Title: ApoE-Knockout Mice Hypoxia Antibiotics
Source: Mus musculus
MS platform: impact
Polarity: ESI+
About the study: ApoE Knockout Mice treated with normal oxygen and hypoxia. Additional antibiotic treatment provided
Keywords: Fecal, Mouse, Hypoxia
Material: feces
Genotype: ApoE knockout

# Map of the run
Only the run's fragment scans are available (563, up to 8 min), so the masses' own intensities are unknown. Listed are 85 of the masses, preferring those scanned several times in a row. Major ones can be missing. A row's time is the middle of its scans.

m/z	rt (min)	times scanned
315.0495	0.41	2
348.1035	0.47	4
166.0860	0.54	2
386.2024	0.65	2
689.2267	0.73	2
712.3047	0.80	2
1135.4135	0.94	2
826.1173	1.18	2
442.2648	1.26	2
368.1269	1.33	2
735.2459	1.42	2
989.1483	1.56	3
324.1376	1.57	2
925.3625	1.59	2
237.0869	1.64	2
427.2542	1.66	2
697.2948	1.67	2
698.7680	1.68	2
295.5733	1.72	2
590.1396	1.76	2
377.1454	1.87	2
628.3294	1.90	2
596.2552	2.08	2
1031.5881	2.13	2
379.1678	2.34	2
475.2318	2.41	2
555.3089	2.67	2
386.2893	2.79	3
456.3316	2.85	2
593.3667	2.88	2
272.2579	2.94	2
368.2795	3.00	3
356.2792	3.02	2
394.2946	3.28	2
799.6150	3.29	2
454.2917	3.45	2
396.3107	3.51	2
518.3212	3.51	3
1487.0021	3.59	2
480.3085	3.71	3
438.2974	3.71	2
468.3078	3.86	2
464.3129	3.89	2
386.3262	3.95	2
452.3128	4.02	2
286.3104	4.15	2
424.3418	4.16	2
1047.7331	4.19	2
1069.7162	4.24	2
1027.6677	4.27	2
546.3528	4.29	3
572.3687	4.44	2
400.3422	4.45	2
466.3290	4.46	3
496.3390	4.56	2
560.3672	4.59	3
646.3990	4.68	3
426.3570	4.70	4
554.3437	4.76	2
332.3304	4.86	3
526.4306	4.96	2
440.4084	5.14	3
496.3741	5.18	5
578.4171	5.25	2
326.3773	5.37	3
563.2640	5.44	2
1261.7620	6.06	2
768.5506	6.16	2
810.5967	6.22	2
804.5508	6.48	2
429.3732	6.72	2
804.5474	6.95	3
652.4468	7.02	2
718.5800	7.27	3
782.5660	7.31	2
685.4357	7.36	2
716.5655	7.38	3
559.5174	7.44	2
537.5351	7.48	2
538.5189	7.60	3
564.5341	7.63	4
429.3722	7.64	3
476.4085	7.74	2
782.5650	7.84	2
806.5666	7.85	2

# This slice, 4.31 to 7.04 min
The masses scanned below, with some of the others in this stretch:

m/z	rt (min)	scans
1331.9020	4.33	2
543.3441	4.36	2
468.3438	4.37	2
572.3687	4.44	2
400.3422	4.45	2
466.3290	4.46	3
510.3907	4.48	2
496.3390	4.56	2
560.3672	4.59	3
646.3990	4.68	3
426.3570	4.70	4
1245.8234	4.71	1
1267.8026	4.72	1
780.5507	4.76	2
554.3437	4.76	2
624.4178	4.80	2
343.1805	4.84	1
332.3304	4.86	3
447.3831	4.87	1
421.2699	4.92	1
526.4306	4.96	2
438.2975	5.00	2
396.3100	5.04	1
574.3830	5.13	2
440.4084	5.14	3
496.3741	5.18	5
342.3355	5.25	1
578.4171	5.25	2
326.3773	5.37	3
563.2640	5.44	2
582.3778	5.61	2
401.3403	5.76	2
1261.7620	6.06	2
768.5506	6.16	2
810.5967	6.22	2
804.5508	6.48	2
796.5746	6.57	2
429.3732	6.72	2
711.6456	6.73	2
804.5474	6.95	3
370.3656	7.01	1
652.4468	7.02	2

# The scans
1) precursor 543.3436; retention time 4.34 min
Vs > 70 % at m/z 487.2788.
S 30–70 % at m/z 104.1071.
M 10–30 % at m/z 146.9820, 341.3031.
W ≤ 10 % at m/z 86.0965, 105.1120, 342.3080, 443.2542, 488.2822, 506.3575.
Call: Ion formula probably C27H53NaO7P+. Another ion of the same compound would help confirm this.
Peak formulas, by exact mass: 487.2788 C23H45NaO7P+ loss of C4H8; 341.3031 C21H41O3+; 146.9820 C2H5NaO4P+

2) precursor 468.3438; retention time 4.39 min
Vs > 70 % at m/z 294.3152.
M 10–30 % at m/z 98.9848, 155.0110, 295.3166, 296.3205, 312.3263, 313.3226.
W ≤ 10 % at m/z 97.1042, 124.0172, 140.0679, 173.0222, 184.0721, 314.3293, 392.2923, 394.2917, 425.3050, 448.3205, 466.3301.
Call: Probably LPE O-18:0, C23H50NO6P, as [M+H]+.
Peak formulas, by exact mass: 392.2923 C20H43NO4P+ loss of C3H8O2; 312.3263 C20H42NO+ loss of C3H9O5P; 294.3152 C20H40N+; 155.0110 C3H8O5P+; 98.9848 H4O4P+

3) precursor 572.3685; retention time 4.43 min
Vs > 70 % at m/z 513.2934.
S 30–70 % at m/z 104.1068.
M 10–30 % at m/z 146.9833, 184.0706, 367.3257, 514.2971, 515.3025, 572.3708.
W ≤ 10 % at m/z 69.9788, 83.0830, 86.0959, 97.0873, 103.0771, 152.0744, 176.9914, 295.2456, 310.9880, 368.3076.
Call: A weak lead: LPC 20:1, C28H56NO7P, [M+Na]+.
Peak formulas, by exact mass: 572.3708 C28H56NNaO7P+ (precursor); 513.2934 C25H47NaO7P+ loss of C3H9N; 176.9914 C3H7NaO5P+; 146.9833 C4H4O4P+; 104.1068 C5H14NO+; 86.0959 C5H12N+

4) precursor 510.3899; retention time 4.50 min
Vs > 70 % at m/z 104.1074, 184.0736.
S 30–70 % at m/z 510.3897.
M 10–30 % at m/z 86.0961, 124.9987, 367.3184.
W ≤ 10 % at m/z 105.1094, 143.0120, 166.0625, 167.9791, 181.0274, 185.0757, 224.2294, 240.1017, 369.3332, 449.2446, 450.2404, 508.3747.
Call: Probably LPC O-18:0, C26H56NO6P, as [M+H]+.
Peak formulas, by exact mass: 510.3897 C26H57NO6P+ (precursor); 184.0736 C5H15NO4P+; 166.0625 C5H13NO3P+; 104.1074 C5H14NO+; 86.0961 C5H12N+

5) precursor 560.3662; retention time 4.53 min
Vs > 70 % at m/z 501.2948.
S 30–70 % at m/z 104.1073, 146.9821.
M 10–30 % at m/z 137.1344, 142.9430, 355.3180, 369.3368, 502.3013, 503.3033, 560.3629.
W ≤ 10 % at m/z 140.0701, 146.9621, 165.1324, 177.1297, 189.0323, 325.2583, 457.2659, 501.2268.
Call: A weak lead: LPC 19:0, C27H56NO7P, [M+Na]+.
Peak formulas, by exact mass: 560.3629 C27H56NNaO7P+ (precursor); 501.2948 C24H47NaO7P+ loss of C3H9N; 369.3368 C23H45O3+ loss of C4H11NNaO4P; 146.9821 C2H5NaO4P+; 140.0701 C7H10NO2+; 104.1073 C5H14NO+

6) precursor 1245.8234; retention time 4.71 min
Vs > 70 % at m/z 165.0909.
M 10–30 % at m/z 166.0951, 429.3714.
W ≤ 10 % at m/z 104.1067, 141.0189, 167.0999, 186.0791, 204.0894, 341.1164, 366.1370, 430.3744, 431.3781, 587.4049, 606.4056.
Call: Ion formula probably C70H117O18+. Another ion of the same compound would help confirm this.
Peak formulas, by exact mass: 429.3714 C29H49O2+; 165.0909 C10H13O2+; 141.0189 C6H5O4+

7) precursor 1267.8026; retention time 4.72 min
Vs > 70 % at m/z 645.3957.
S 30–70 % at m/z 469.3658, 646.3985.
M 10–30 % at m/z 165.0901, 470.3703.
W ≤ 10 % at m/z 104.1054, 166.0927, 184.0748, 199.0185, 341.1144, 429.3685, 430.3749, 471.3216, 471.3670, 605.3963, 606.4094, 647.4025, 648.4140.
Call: The ion is C70H116NaO18+. Some main peaks are unassigned, so the spectrum may be mixed.

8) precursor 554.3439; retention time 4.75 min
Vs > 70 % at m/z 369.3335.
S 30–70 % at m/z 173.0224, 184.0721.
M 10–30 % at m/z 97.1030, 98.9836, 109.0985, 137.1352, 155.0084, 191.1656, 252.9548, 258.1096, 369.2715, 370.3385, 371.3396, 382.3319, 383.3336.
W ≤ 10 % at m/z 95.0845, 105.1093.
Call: The ion is C26H53NO9P+.

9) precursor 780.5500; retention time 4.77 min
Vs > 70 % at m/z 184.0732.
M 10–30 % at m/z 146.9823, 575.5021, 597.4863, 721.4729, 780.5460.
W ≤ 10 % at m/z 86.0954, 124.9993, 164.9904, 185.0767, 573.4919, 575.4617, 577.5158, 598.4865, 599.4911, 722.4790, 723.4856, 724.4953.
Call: Ion formula probably C42H80NNaO8P+. Class: Glycerophospholipids.
Peak formulas, by exact mass: 780.5460 C42H80NNaO8P+ (precursor); 575.4617 C34H64NaO5+; 146.9823 C2H5NaO4P+

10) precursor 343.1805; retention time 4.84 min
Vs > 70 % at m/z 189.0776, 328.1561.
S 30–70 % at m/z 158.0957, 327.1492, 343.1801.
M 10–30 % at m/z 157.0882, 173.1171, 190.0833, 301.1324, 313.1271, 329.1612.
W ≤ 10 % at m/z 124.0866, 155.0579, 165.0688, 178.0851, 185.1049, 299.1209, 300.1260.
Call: Ion formula probably C23H23N2O+.
Peak formulas, by exact mass: 343.1801 C23H23N2O+ (precursor); 328.1561 C22H20N2O+•; 327.1492 C22H19N2O+ loss of CH4; 301.1324 C20H17N2O+ loss of C3H6; 158.0957 C11H12N+ loss of C12H11NO; 157.0882 C11H11N+•
Structure candidates for C23H23N2O [M]+, most likely first: tetramethylrosamine, CN(C)c1ccc2c(-c3ccccc3)c3ccc(=[N+](C)C)cc-3oc2c1: 21%; COc1ccc(-c2c[n+]3c4n2CCCCC4=C(c2ccccc2)C3)cc1: 4%; something else: 75%

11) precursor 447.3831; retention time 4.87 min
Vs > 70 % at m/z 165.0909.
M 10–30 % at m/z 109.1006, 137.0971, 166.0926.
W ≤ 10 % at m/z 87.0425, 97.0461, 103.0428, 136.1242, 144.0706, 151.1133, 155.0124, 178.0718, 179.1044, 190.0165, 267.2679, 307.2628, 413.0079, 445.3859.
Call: Likely formula C29H50O3 ([M+H]+, ion C29H51O3+).
Peak formulas, by exact mass: 307.2628 C20H35O2+ loss of C9H16O; 267.2679 C18H35O+ loss of C11H16O2; 165.0909 C10H13O2+; 109.1006 C8H13+
Structure candidates for C29H50O3 [M+H]+, most likely first: Tocopherylquinone, CC1=C(C)C(=O)C(CCC(C)(O)CCCC(C)CCCC(C)CCCC(C)C)=C(C)C1=O: 22%; 13-hydroxy-alpha-tocopherol, Cc1c(C)c2c(c(C)c1O)CCC(C)(CCCC(C)CCCC(C)CCCC(C)CO)O2: 11%; Cc1c(C)c2c(c(C)c1O)CCC(C)(CCCC(C)CC(O)CC(C)CCCC(C)C)O2: 6%; Cc1c(C)c2c(c(C)c1O)CCC(C)(CCCCCCCCCCCCCCCCO)O2: 4%; Cc1c(C)c2c(c(C)c1O)CCC(C)(CCCC(C)CCCC(C)CCC(O)C(C)C)O2: 3%; something else: 54%

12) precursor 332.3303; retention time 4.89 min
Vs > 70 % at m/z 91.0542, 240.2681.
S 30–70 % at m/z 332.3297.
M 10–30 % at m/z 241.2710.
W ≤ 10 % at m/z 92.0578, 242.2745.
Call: Likely Benzyl-dimethyl-tetradecylammonium, CCCCCCCCCCCCCC[N+](C)(C)Cc1ccccc1 or a close isomer (C23H42N, [M]+). Class: Benzene and substituted derivatives. A better scan would help confirm this.
Peak formulas, by exact mass: 332.3297 C23H42N+ (precursor); 240.2681 C16H34N+ loss of C7H8; 91.0542 C7H7+

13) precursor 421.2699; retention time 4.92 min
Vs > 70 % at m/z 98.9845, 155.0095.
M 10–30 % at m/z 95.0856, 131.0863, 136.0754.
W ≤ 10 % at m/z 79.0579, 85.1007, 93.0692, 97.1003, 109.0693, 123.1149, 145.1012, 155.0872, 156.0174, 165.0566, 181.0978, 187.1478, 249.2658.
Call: The ion is C21H42O6P+. A better scan would help confirm this.
Peak formulas, by exact mass: 187.1478 C14H19+; 181.0978 C7H18O3P+; 155.0095 C3H8O5P+; 145.1012 C11H13+; 131.0863 C10H11+; 98.9845 H4O4P+; 97.1003 C7H13+; 95.0856 C7H11+; 93.0692 C7H9+; 85.1007 C6H13+

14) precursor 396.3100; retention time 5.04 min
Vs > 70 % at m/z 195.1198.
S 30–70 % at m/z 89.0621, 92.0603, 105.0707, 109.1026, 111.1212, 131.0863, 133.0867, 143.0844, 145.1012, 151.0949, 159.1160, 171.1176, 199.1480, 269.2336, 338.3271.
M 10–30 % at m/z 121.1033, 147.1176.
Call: Ion formula probably C23H42NO4+.

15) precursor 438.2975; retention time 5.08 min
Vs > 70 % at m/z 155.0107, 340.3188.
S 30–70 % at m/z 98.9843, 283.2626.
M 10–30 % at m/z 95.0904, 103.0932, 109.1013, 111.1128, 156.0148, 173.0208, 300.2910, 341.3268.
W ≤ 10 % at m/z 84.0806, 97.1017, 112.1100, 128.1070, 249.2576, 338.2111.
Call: Likely formula C21H44NO6P ([M+H]+, ion C21H45NO6P+). A better scan would help confirm this.
Peak formulas, by exact mass: 300.2910 C18H38NO2+ loss of C3H7O4P; 283.2626 C18H35O2+ loss of C3H10NO4P; 249.2576 C18H33+; 173.0208 C3H10O6P+; 155.0107 C3H8O5P+; 128.1070 C7H14NO+; 109.1013 C8H13+; 98.9843 H4O4P+; 97.1017 C7H13+; 84.0806 C5H10N+

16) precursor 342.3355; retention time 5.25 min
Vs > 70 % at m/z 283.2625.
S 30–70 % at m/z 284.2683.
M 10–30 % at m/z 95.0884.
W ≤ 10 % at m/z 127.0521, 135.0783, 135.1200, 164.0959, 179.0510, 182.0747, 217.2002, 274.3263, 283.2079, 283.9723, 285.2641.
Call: Ion formula probably C21H44NO2+. May be an in-source fragment.
Peak formulas, by exact mass: 283.2625 C18H35O2+ loss of C3H9N

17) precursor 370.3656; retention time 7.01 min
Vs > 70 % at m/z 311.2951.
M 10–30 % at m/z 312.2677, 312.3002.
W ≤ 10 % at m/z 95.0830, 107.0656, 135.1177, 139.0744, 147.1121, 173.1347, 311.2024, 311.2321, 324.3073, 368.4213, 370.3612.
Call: Tentatively Choline stearate, CCCCCCCCCCCCCCCCCC(=O)OCC[N+](C)(C)C or a related isomer (C23H48NO2, [M]+). A better scan would help confirm this.
Peak formulas, by exact mass: 311.2951 C20H39O2+ loss of C3H9N; 135.1177 C10H15+

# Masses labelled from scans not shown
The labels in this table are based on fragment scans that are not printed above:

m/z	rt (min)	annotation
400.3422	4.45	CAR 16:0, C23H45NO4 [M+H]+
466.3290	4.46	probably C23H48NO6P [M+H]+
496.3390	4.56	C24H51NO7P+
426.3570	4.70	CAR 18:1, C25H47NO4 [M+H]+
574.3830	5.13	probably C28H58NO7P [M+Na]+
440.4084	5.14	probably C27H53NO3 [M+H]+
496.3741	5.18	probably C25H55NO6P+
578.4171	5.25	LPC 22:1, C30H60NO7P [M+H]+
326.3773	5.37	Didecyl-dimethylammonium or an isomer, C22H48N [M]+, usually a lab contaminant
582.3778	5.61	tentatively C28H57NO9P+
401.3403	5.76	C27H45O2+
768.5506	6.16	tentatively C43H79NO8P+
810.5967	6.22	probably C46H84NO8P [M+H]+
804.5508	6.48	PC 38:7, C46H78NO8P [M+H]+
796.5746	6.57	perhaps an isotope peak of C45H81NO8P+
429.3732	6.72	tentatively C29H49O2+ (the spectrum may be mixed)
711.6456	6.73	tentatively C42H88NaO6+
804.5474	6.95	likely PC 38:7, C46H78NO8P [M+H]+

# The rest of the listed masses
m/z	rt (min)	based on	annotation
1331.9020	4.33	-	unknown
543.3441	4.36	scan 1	tentatively C27H53NaO7P+
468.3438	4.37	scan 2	likely LPE O-18:0, C23H50NO6P [M+H]+
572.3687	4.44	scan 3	tentatively LPC 20:1, C28H56NO7P [M+Na]+
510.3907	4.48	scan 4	likely LPC O-18:0, C26H56NO6P [M+H]+
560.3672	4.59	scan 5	tentatively LPC 19:0, C27H56NO7P [M+Na]+, often an added standard
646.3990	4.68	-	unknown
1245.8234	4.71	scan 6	tentatively C70H117O18+
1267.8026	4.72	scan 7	probably C70H116NaO18+ (the spectrum may be mixed)
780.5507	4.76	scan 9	tentatively C42H80NNaO8P+
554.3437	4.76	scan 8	probably C26H53NO9P+
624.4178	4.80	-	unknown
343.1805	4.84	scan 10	tentatively C23H23N2O+
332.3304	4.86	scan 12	likely Benzyl-dimethyl-tetradecylammonium or an isomer, C23H42N [M]+, usually a lab contaminant
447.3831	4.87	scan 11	probably C29H50O3 [M+H]+
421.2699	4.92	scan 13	probably C21H42O6P+
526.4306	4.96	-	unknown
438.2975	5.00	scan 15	probably C21H44NO6P [M+H]+
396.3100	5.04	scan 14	tentatively C23H42NO4+
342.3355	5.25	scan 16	tentatively C21H44NO2+
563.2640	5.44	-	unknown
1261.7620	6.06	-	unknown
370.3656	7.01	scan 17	tentatively Choline stearate or an isomer, C23H48NO2 [M]+
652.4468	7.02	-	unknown